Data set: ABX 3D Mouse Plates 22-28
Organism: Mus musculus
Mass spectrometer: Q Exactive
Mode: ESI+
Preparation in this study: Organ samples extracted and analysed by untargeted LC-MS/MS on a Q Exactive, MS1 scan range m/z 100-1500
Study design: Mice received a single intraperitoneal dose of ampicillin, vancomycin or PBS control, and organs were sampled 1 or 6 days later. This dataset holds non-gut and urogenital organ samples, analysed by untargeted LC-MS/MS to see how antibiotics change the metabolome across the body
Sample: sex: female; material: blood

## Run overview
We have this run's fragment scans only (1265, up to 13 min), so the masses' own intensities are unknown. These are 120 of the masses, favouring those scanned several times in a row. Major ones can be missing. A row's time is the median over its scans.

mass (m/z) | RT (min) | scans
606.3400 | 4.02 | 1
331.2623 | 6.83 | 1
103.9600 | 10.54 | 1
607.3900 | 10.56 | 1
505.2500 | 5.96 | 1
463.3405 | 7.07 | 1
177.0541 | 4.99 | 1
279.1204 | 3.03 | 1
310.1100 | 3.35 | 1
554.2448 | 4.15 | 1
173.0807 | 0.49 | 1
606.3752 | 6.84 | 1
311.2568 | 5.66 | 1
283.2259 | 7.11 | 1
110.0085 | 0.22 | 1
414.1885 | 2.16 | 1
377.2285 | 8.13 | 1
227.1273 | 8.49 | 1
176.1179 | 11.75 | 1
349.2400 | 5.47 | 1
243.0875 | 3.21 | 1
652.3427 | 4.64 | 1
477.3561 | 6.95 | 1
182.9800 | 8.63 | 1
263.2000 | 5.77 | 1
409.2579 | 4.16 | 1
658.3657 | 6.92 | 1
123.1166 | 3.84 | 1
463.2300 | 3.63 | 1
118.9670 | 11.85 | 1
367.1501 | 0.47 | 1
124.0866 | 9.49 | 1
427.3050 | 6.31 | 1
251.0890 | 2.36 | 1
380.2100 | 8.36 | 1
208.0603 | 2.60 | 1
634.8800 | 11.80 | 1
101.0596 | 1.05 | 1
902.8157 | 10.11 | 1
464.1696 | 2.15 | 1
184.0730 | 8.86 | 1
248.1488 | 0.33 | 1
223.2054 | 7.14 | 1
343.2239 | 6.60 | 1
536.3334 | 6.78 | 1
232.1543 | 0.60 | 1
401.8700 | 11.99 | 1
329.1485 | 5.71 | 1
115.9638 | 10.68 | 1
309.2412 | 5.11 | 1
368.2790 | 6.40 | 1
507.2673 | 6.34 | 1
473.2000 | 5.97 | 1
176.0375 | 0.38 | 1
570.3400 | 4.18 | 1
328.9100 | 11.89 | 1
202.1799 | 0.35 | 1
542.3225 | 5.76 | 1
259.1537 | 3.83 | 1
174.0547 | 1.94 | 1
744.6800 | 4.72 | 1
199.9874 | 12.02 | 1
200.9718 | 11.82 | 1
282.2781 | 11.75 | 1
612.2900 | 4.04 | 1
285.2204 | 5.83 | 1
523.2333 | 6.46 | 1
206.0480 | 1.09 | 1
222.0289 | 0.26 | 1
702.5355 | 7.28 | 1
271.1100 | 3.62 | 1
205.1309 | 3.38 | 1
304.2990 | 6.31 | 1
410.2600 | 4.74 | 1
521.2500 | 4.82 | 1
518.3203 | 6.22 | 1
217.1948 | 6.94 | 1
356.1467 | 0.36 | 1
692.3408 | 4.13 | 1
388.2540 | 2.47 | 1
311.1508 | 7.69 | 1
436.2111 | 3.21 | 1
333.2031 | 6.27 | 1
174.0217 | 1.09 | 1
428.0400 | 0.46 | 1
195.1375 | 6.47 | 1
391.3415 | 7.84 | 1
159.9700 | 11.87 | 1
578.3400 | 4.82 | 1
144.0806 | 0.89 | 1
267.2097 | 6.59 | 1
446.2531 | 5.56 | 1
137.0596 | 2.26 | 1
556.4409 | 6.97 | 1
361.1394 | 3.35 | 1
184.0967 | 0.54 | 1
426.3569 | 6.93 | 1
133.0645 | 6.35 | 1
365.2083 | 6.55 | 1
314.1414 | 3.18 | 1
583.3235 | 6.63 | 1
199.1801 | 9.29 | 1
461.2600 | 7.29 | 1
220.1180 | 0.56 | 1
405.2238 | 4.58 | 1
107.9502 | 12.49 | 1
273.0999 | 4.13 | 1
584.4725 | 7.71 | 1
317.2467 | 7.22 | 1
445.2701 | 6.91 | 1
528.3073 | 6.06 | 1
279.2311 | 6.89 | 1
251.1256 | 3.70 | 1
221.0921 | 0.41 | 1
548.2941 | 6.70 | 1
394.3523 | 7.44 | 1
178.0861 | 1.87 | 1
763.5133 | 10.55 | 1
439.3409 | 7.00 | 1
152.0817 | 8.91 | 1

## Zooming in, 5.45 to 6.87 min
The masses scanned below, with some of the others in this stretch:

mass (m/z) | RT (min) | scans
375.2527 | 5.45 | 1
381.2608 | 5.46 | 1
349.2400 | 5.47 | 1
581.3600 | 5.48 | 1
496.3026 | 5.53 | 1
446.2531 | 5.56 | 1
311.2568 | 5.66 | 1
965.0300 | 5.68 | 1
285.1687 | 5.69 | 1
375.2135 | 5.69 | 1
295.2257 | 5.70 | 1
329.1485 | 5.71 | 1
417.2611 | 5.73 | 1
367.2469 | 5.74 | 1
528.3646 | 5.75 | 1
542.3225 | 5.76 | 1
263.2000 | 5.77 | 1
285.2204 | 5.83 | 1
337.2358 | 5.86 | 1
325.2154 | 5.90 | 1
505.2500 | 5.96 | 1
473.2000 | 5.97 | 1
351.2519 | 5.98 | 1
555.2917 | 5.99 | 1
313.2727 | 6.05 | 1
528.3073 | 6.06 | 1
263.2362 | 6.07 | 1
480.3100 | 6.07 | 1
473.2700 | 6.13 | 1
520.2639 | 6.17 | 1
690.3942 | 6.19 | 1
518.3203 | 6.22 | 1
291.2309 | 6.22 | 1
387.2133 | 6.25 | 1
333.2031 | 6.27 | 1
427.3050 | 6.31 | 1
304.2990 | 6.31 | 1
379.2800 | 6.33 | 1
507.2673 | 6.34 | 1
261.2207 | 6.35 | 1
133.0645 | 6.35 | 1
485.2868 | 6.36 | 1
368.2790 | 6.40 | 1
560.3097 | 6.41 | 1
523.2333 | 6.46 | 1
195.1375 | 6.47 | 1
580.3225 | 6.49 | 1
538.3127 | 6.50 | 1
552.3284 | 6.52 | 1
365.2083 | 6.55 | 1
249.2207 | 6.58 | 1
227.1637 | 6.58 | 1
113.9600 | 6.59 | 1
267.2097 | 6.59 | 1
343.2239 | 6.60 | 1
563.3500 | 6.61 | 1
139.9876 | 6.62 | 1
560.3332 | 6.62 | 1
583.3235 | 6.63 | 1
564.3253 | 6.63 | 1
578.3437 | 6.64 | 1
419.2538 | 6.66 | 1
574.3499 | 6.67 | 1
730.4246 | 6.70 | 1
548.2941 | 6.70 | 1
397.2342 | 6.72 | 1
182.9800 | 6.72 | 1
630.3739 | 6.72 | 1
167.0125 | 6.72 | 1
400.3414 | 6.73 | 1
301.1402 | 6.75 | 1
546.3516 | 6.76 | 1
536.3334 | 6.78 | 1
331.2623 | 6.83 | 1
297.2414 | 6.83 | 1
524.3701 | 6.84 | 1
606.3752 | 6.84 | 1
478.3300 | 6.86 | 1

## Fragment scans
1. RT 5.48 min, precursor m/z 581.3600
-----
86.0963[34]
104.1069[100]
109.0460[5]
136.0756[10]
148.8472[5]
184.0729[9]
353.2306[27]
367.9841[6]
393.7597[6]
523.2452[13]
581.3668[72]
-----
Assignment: Small ions: 136.0756 C8H10NO+, 104.1069 C5H14NO+, 86.0963 C5H12N+. Often a marker: 104.1069 (choline); isomers are possible.

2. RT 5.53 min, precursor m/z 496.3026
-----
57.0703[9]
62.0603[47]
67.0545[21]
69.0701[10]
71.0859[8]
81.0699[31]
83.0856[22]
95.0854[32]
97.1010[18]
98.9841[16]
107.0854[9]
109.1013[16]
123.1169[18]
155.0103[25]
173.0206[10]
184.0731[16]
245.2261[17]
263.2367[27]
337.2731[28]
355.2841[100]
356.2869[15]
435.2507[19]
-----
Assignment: Composition C23H47NO8P+; not identified further. Confidence 1.00. Class: Glycerophospholipids.
Peaks: 435.2507: C21H40O7P+ (C2H7NO lost); 355.2841: C21H39O4+ (C2H8NO4P lost); 337.2731: C21H37O3+; 263.2367: C18H31O+; 245.2261: C18H29+; 184.0731: C5H15NO4P+; 173.0206: C3H10O6P+; 155.0103: C3H8O5P+; 123.1169: C9H15+; 109.1013: C8H13+; 107.0854: C8H11+; 98.9841: H4O4P+; 97.1010: C7H13+; 95.0854: C7H11+; 83.0856: C6H11+; 81.0699: C6H9+; 71.0859: C5H11+; 69.0701: C5H9+; 67.0545: C5H7+; 62.0603: C2H8NO+; 57.0703: C4H9+

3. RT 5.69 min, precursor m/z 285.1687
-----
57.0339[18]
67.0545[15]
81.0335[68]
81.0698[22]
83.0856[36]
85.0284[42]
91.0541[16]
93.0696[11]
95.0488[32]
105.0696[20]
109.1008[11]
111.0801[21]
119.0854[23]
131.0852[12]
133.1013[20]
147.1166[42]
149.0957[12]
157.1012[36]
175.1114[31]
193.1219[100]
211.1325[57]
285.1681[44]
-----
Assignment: Composition C15H25O5+; not identified further. Confidence 1.00. Class: Fatty Acyls.
Peaks: 285.1681: C15H25O5+ (precursor); 211.1325: C12H19O3+ (C3H6O2 lost); 193.1219: C12H17O2+ (C3H8O3 lost); 175.1114: C12H15O+; 157.1012: C12H13+; 149.0957: C10H13O+ (C5H12O4 lost); 147.1166: C11H15+ (C4H10O5 lost); 133.1013: C10H13+ (C5H12O5 lost); 131.0852: C10H11+; 119.0854: C9H11+ (C6H14O5 lost); 111.0801: C7H11O+ (C8H14O4 lost); 109.1008: C8H13+ (C7H12O5 lost); 105.0696: C8H9+ (C7H16O5 lost); 95.0488: C6H7O+ (C9H18O4 lost); 93.0696: C7H9+ (C8H16O5 lost); 91.0541: C7H7+ (C8H18O5 lost); 85.0284: C4H5O2+; 83.0856: C6H11+; 81.0698: C6H9+; 81.0335: C5H5O+; 67.0545: C5H7+; 57.0339: C3H5O+

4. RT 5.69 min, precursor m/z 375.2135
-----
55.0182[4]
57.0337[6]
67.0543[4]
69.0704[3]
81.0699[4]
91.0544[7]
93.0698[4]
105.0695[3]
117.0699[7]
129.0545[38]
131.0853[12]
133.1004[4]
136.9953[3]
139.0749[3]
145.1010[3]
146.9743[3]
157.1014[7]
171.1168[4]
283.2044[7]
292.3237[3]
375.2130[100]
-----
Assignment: Likely formula C20H32O5 ([M+Na]+, ion C20H32NaO5+). Confidence 0.95.
Peaks: 375.2130: C20H32NaO5+ (precursor); 283.2044: C20H27O+; 171.1168: C13H15+; 157.1014: C12H13+; 145.1010: C11H13+; 139.0749: C8H11O2+; 133.1004: C10H13+; 131.0853: C10H11+; 129.0545: C6H9O3+; 117.0699: C9H9+; 105.0695: C8H9+; 93.0698: C7H9+; 91.0544: C7H7+; 81.0699: C6H9+; 69.0704: C5H9+; 67.0543: C5H7+; 57.0337: C3H5O+; 55.0182: C3H3O+
Ranked candidates for C20H32O5 [M+Na]+: Thromboxane A2, CCCCCC(O)C=CC1OC2CC(O2)C1CC=CCCCC(=O)O: 0.16; none of these: 0.84

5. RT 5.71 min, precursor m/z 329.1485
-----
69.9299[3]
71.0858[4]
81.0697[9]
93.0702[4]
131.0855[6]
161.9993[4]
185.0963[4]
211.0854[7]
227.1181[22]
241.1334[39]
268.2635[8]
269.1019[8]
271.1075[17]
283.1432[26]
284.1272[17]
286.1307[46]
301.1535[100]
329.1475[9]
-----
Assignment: Likely formula C18H20N2O4 ([M+H]+, ion C18H21N2O4+). Confidence 0.81.
Peaks: 329.1475: C18H21N2O4+ (precursor); 301.1535: C17H21N2O3+ (CO lost); 286.1307: C16H18N2O3+•; 284.1272: C17H18NO3+ (CH3NO lost); 283.1432: C17H19N2O2+ (CH2O2 lost); 271.1075: C15H15N2O3+ (C3H6O lost); 241.1334: C15H17N2O+ (C3H4O3 lost); 227.1181: C14H15N2O+ (C4H6O3 lost); 211.0854: C13H11N2O+ (C5H10O3 lost); 131.0855: C10H11+ (C8H10N2O4 lost); 93.0702: C7H9+; 81.0697: C6H9+; 71.0858: C5H11+
Ranked candidates for C18H20N2O4 [M+H]+: C=CC1=C(C)C(=Cc2[nH]c(C=O)c(CCC(=O)OC)c2C)NC1=O: 0.07; C=CC1=C(C)C(=O)NC1=Cc1[nH]c(C=O)c(CCC(=O)OC)c1C: 0.06; CCC1=C(C)C(=O)n2c1cc1c(C)c(CCC(=O)O)c(C)n1c2=O: 0.04; CCC1=C(C)C(=O)n2c1cc1c(C)c(CC(=O)OC)c(C)n1c2=O: 0.03; CCC1=C2CCc3c([nH]c(C=O)c3CCC(=O)OC)C=C2NC1=O: 0.03; none of these: 0.77

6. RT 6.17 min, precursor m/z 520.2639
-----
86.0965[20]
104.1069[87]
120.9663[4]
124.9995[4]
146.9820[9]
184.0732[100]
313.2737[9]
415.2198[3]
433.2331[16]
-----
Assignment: Composition C22H44NNaO9P+; not identified further. Confidence 0.91. Class: Glycerophospholipids.
Peaks: 313.2737: C19H37O3+; 146.9820: C2H5NaO4P+; 104.1069: C5H14NO+; 86.0965: C5H12N+

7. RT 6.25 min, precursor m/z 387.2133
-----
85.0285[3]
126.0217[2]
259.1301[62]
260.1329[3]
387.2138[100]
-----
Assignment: Likely formula C21H32O5 ([M+Na]+, ion C21H32NaO5+). Confidence 0.95.
Peaks: 387.2138: C21H32NaO5+ (precursor); 259.1301: C14H20NaO3+ (C7H12O2 lost); 85.0285: C4H5O2+

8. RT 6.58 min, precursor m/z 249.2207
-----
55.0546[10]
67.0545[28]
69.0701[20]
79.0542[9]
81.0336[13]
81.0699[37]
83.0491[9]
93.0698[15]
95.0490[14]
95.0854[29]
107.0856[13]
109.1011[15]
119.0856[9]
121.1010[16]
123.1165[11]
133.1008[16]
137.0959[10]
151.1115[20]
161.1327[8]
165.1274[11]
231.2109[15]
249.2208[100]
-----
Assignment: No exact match. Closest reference: FA 18:3;O ([M+H-H2O]+ 277.2162), shifted by -27.9949 (-CO). Ion formula C17H29O+.
Peaks: 249.2208: C17H29O+ (precursor); 231.2109: C17H27+ (H2O lost); 165.1274: C11H17O+ (C6H12 lost); 161.1327: C12H17+ (C5H12O lost); 151.1115: C10H15O+ (C7H14 lost); 137.0959: C9H13O+ (C8H16 lost); 133.1008: C10H13+ (C7H16O lost); 123.1165: C9H15+ (C8H14O lost); 121.1010: C9H13+ (C8H16O lost); 119.0856: C9H11+ (C8H18O lost); 109.1011: C8H13+ (C9H16O lost); 107.0856: C8H11+ (C9H18O lost); 95.0854: C7H11+ (C10H18O lost); 95.0490: C6H7O+ (C11H22 lost); 93.0698: C7H9+ (C10H20O lost); 83.0491: C5H7O+ (C12H22 lost); 81.0699: C6H9+ (C11H20O lost); 81.0336: C5H5O+ (C12H24 lost); 79.0542: C6H7+ (C11H22O lost); 69.0701: C5H9+ (C12H20O lost); 67.0545: C5H7+ (C12H22O lost); 55.0546: C4H7+ (C13H22O lost)

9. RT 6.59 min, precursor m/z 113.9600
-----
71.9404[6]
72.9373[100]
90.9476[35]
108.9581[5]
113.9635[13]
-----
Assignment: Reads as inorganic or metal-containing ion. Confidence 0.80.

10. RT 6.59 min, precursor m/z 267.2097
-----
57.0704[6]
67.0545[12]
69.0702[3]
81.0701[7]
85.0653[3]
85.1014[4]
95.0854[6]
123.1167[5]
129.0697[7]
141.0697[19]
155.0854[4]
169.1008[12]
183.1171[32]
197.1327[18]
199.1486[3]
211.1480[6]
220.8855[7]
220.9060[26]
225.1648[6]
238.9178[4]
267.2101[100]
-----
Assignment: Best ion formula, uncertain: C20H27+. Confidence 0.57.
Peaks: 267.2101: C20H27+ (precursor); 211.1480: C16H19+ (C4H8 lost); 199.1486: C15H19+ (C5H8 lost); 197.1327: C15H17+ (C5H10 lost); 183.1171: C14H15+ (C6H12 lost); 169.1008: C13H13+ (C7H14 lost); 155.0854: C12H11+ (C8H16 lost); 141.0697: C11H9+ (C9H18 lost); 129.0697: C10H9+ (C10H18 lost); 123.1167: C9H15+ (C11H12 lost); 95.0854: C7H11+ (C13H16 lost); 85.1014: C6H13+ (C14H14 lost); 81.0701: C6H9+ (C14H18 lost); 69.0702: C5H9+ (C15H18 lost); 67.0545: C5H7+; 57.0704: C4H9+

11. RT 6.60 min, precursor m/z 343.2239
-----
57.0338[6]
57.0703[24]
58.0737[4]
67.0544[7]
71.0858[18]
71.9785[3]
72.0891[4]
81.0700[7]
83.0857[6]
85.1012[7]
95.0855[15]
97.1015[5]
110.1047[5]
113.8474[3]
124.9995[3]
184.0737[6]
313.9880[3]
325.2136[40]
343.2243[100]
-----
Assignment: Best ion formula, uncertain: C20H32NaO3+. A better scan would help confirm this. Confidence 0.84.
Peaks: 343.2243: C20H32NaO3+ (precursor); 325.2136: C20H30NaO2+ (H2O lost); 97.1015: C7H13+; 95.0855: C7H11+; 85.1012: C6H13+; 83.0857: C6H11+; 81.0700: C6H9+; 71.0858: C5H11+; 67.0544: C5H7+; 57.0703: C4H9+; 57.0338: C3H5O+

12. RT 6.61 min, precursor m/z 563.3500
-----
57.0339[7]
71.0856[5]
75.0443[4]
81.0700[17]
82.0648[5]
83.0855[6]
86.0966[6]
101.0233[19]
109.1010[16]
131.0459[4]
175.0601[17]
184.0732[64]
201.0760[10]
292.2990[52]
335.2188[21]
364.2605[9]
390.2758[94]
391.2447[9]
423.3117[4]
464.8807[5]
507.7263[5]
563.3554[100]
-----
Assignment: Small ions: 109.1010 C8H13+, 101.0233 C4H5O3+, 86.0966 C5H12N+, 83.0855 C6H11+, 82.0648 C5H8N+, 81.0700 C6H9+, 57.0339 C3H5O+.

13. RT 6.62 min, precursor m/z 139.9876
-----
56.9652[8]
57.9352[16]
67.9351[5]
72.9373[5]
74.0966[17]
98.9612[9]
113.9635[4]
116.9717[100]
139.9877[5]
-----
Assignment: Reads as inorganic or metal-containing ion. Confidence 0.80.

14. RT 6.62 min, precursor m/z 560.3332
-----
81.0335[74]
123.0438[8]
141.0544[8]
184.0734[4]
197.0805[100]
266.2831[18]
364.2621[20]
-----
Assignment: Best ion formula, uncertain: C28H51NO8P+. Another ion of the same compound would help confirm this. Confidence 0.77.
Peaks: 266.2831: C18H36N+; 197.0805: C10H13O4+; 141.0544: C7H9O3+; 123.0438: C7H7O2+; 81.0335: C5H5O+

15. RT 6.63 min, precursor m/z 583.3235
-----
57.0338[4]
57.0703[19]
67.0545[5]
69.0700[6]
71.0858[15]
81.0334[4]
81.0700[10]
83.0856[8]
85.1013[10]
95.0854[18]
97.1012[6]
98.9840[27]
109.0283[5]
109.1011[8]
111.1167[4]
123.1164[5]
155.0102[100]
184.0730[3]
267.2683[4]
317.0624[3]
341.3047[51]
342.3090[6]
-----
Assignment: Likely the lipid LPI 18:0 (C27H53O12P, [M+H-H2O]+). Confidence 0.84.
Peaks: 341.3047: C21H41O3+; 155.0102: C3H8O5P+; 123.1164: C9H15+; 109.1011: C8H13+; 109.0283: C6H5O2+; 98.9840: H4O4P+; 97.1012: C7H13+; 95.0854: C7H11+; 85.1013: C6H13+; 83.0856: C6H11+; 81.0700: C6H9+; 71.0858: C5H11+; 69.0700: C5H9+; 67.0545: C5H7+; 57.0703: C4H9+

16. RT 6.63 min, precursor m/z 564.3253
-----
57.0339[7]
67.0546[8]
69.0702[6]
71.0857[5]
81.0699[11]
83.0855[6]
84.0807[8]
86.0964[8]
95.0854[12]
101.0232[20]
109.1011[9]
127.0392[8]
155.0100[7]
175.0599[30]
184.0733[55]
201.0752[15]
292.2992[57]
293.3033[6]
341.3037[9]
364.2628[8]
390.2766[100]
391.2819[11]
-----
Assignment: Small ions: 127.0392 C6H7O3+, 109.1011 C8H13+, 101.0232 C4H5O3+, 95.0854 C7H11+, 86.0964 C5H12N+, 84.0807 C5H10N+, 83.0855 C6H11+, 81.0699 C6H9+, 69.0702 C5H9+, 67.0546 C5H7+, 57.0339 C3H5O+.

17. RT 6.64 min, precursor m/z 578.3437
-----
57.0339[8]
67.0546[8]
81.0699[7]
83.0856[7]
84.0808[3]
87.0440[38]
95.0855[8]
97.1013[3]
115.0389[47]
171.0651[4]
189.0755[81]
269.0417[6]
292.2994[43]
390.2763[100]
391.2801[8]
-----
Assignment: Best ion formula, uncertain: C28H53NO9P+.
Peaks: 390.2763: C20H41NO4P+ (C8H12O5 lost); 292.2994: C20H38N+; 269.0417: C8H14O8P+; 189.0755: C8H13O5+; 115.0389: C5H7O3+; 95.0855: C7H11+; 87.0440: C4H7O2+; 83.0856: C6H11+; 81.0699: C6H9+; 67.0546: C5H7+; 57.0339: C3H5O+

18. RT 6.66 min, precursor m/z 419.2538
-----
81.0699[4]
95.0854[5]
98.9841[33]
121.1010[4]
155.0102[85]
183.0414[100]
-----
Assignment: Tentative formulas, best first: C21H40O6P+, score 0.39.

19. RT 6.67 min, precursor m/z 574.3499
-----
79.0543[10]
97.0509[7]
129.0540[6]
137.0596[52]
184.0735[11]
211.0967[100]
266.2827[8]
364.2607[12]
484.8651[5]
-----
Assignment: Tentative formulas, best first: C29H53NO8P+, score 0.66. Top candidate: [M+H]+ of C29H52NO8P. Assuming C29H53NO8P+: fragment formulas: 364.2607 C18H39NO4P+, 211.0967 C11H15O4+, 184.0735 C5H15NO4P+, 137.0596 C8H9O2+, 129.0540 C6H9O3+, 79.0543 C6H7+.

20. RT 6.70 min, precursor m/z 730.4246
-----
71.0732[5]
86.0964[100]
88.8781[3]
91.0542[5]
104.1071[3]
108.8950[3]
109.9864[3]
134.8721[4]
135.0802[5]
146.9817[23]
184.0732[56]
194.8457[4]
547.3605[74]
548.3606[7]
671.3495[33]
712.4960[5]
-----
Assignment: Best ion formula, uncertain: C35H66NNaO11P+.
Peaks: 671.3495: C32H57NaO11P+ (C3H9N lost); 146.9817: C2H5NaO4P+; 135.0802: C9H11O+; 91.0542: C7H7+; 86.0964: C5H12N+

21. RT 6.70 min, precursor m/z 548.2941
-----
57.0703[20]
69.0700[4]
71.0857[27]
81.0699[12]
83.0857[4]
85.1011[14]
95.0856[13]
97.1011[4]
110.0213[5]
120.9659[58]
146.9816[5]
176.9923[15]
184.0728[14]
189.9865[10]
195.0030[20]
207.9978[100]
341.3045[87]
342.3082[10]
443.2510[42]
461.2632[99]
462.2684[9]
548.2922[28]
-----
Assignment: Tentatively the lipid LPS 18:0 (C24H48NO9P, [M+Na]+). Confidence 0.66.
Peaks: 548.2922: C24H48NNaO9P+ (precursor); 461.2632: C21H43NaO7P+ (C3H5NO2 lost); 341.3045: C21H41O3+; 207.9978: C3H8NNaO6P+; 195.0030: C3H9NaO6P+; 189.9865: C3H6NNaO5P+; 176.9923: C3H7NaO5P+; 146.9816: C2H5NaO4P+; 110.0213: C3H5NNaO2+; 97.1011: C7H13+; 95.0856: C7H11+; 85.1011: C6H13+; 81.0699: C6H9+; 71.0857: C5H11+; 69.0700: C5H9+; 57.0703: C4H9+

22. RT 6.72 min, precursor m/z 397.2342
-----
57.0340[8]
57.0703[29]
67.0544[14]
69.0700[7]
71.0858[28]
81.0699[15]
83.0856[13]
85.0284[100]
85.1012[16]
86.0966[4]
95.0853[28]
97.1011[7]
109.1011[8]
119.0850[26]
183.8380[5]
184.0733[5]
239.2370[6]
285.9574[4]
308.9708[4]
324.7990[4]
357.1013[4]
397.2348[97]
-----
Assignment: Best ion formula, uncertain: C23H34NaO4+. Another ion of the same compound would help confirm this. Confidence 0.67.
Peaks: 397.2348: C23H34NaO4+ (precursor); 239.2370: C16H31O+ (C7H3NaO3 lost); 119.0850: C9H11+; 109.1011: C8H13+; 97.1011: C7H13+; 95.0853: C7H11+; 85.1012: C6H13+; 85.0284: C4H5O2+; 83.0856: C6H11+; 81.0699: C6H9+; 71.0858: C5H11+; 69.0700: C5H9+; 67.0544: C5H7+; 57.0703: C4H9+; 57.0340: C3H5O+

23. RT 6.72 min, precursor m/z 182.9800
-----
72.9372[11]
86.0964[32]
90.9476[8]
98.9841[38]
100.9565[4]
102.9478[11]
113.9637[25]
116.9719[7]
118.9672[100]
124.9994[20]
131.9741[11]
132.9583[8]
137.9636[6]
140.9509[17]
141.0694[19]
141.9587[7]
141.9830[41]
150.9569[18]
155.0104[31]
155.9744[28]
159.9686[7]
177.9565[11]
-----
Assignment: Reads as inorganic or metal-containing ion. Confidence 0.80.

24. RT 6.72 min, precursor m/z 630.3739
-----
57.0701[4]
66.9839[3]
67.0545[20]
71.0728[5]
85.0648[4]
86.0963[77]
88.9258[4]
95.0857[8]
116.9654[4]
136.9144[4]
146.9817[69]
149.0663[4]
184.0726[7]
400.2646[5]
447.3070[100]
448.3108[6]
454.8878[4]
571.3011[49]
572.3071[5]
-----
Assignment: Tentatively the lipid PC 22:1;O (C30H58NO9P, [M+Na]+). Confidence 0.64.
Peaks: 571.3011: C27H49NaO9P+ (C3H9N lost); 447.3070: C25H44NaO5+ (C5H14NO4P lost); 146.9817: C2H5NaO4P+; 95.0857: C7H11+; 86.0963: C5H12N+; 85.0648: C5H9O+; 67.0545: C5H7+; 57.0701: C4H9+

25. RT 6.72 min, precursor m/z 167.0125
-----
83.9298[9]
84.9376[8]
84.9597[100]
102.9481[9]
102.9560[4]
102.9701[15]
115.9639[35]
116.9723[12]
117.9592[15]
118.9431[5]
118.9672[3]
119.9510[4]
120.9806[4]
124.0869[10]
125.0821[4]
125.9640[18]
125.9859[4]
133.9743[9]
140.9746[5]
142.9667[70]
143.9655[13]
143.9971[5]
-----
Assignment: Reads as inorganic or metal-containing ion. Confidence 0.80.

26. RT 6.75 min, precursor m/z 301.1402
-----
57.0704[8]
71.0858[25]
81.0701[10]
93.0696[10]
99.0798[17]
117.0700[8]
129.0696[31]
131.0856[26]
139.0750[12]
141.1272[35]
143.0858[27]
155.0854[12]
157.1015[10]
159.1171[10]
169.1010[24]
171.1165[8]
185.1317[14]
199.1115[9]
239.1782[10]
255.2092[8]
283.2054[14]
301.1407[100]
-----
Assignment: Best ion formula, uncertain: C16H22NaO4+. Confidence 0.55.
Peaks: 301.1407: C16H22NaO4+ (precursor); 199.1115: C14H15O+; 185.1317: C14H17+ (C2H5NaO4 lost); 171.1165: C13H15+ (C3H7NaO4 lost); 169.1010: C13H13+; 159.1171: C12H15+ (C4H7NaO4 lost); 157.1015: C12H13+ (C4H9NaO4 lost); 155.0854: C12H11+; 143.0858: C11H11+ (C5H11NaO4 lost); 141.1272: C9H17O+ (C7H5NaO3 lost); 139.0750: C8H11O2+ (C8H11NaO2 lost); 131.0856: C10H11+ (C6H11NaO4 lost); 129.0696: C10H9+ (C6H13NaO4 lost); 117.0700: C9H9+ (C7H13NaO4 lost); 99.0798: C6H11O+; 93.0696: C7H9+; 81.0701: C6H9+; 71.0858: C5H11+; 57.0704: C4H9+

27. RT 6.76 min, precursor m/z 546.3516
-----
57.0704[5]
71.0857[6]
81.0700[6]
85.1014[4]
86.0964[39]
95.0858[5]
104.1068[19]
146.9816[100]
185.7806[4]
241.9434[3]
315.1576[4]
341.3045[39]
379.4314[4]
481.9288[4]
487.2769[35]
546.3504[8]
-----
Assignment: Likely formula C26H54NO7P ([M+Na]+, ion C26H54NNaO7P+). Confidence 0.98. Class: Glycerophospholipids.
Peaks: 546.3504: C26H54NNaO7P+ (precursor); 487.2769: C23H45NaO7P+ (C3H9N lost); 341.3045: C21H41O3+; 146.9816: C2H5NaO4P+; 104.1068: C5H14NO+; 95.0858: C7H11+; 86.0964: C5H12N+; 85.1014: C6H13+; 81.0700: C6H9+; 71.0857: C5H11+; 57.0704: C4H9+

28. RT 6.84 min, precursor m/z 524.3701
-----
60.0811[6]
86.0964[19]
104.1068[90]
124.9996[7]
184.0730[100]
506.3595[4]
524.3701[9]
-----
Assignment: Comes out with scan 27, and the two masses fit one molecule, C26H54NO7P, as [M+Na]+ there and [M+H]+ here. Level 3: LPC 18:0 | C26H54NO7P | [M+H]+. Branching and the place of the chain on the backbone are not determined.
Peaks: 524.3701: C26H55NO7P+ (precursor); 184.0730: C5H15NO4P+; 124.9996: C2H6O4P+; 104.1068: C5H14NO+; 86.0964: C5H12N+; 60.0811: C3H10N+

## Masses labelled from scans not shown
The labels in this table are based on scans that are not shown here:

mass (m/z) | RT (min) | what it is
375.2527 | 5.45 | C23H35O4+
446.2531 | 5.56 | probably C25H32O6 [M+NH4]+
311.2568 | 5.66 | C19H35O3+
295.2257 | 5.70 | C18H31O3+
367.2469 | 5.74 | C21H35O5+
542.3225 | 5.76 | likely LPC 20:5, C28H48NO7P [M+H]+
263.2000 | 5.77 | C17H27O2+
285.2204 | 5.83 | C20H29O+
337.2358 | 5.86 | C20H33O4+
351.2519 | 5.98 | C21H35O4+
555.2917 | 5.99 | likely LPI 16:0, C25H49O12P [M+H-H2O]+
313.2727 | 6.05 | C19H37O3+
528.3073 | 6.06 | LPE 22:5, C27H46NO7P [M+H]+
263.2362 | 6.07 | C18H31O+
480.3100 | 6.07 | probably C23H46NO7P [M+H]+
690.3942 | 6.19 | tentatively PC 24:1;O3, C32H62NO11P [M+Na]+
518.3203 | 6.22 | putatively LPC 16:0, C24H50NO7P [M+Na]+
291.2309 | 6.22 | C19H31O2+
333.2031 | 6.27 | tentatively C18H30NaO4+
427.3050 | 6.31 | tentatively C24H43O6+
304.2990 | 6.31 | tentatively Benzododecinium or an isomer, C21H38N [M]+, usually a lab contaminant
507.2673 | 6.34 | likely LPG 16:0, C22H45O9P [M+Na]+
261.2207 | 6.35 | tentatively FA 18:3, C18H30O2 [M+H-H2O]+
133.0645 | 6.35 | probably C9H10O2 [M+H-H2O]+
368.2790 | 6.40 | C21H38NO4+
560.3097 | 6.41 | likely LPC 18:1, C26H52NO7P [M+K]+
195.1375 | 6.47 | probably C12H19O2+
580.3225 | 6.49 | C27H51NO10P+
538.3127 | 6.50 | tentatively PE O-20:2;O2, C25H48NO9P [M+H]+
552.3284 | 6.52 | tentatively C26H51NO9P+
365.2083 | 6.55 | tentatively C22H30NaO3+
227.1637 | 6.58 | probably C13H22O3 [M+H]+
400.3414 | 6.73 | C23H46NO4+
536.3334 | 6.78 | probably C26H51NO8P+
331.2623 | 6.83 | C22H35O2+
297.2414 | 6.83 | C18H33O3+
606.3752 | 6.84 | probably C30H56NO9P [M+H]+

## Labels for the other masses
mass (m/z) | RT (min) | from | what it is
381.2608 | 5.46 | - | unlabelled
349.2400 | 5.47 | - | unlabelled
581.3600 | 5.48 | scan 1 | unlabelled
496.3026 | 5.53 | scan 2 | C23H47NO8P+
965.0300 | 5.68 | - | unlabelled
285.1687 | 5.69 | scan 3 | C15H25O5+
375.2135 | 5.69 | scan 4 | probably C20H32O5 [M+Na]+
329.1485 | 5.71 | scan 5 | probably C18H20N2O4 [M+H]+
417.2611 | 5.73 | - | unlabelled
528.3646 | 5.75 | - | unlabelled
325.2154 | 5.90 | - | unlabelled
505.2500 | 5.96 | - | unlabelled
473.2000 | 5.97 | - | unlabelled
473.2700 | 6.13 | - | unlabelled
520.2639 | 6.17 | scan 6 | C22H44NNaO9P+
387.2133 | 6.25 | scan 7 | probably C21H32O5 [M+Na]+
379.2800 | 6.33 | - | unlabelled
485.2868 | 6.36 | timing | probably [M+H]+ of the molecule that gives 507.2673 (likely LPG 16:0)
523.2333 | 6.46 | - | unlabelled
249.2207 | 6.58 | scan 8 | C17H29O+
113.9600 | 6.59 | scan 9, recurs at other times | probably an inorganic or metal-containing ion (perhaps background, or a peak's tail)
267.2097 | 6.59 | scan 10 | tentatively C20H27+
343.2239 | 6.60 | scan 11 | tentatively C20H32NaO3+
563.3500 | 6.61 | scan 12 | unlabelled
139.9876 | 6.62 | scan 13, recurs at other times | probably an inorganic or metal-containing ion (perhaps background, or a peak's tail)
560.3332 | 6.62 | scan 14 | tentatively C28H51NO8P+
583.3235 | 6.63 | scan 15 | likely LPI 18:0, C27H53O12P [M+H-H2O]+
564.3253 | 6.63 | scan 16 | unlabelled
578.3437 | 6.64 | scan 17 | tentatively C28H53NO9P+
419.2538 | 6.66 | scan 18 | unlabelled
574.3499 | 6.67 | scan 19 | unlabelled
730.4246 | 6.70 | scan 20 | tentatively C35H66NNaO11P+
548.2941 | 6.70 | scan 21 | tentatively LPS 18:0, C24H48NO9P [M+Na]+
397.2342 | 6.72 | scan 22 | tentatively C23H34NaO4+
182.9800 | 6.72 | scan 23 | probably an inorganic or metal-containing ion
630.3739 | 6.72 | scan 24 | tentatively PC 22:1;O, C30H58NO9P [M+Na]+
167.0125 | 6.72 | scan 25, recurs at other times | probably an inorganic or metal-containing ion (perhaps background, or a peak's tail)
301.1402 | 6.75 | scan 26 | tentatively C16H22NaO4+
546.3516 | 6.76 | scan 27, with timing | probably [M+Na]+ of the molecule that gives 524.3701 (LPC 18:0)
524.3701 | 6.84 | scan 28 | LPC 18:0, C26H54NO7P [M+H]+
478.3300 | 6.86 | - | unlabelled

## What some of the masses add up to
- At 6.34 min, 2 masses probably come from one molecule, likely LPG 16:0 (C22H45O9P): 507.2673 [M+Na]+ and 485.2868 [M+H]+.
- At 6.84 min, 2 masses probably come from one molecule, LPC 18:0 (C26H54NO7P): 524.3701 [M+H]+ and 546.3516 [M+Na]+.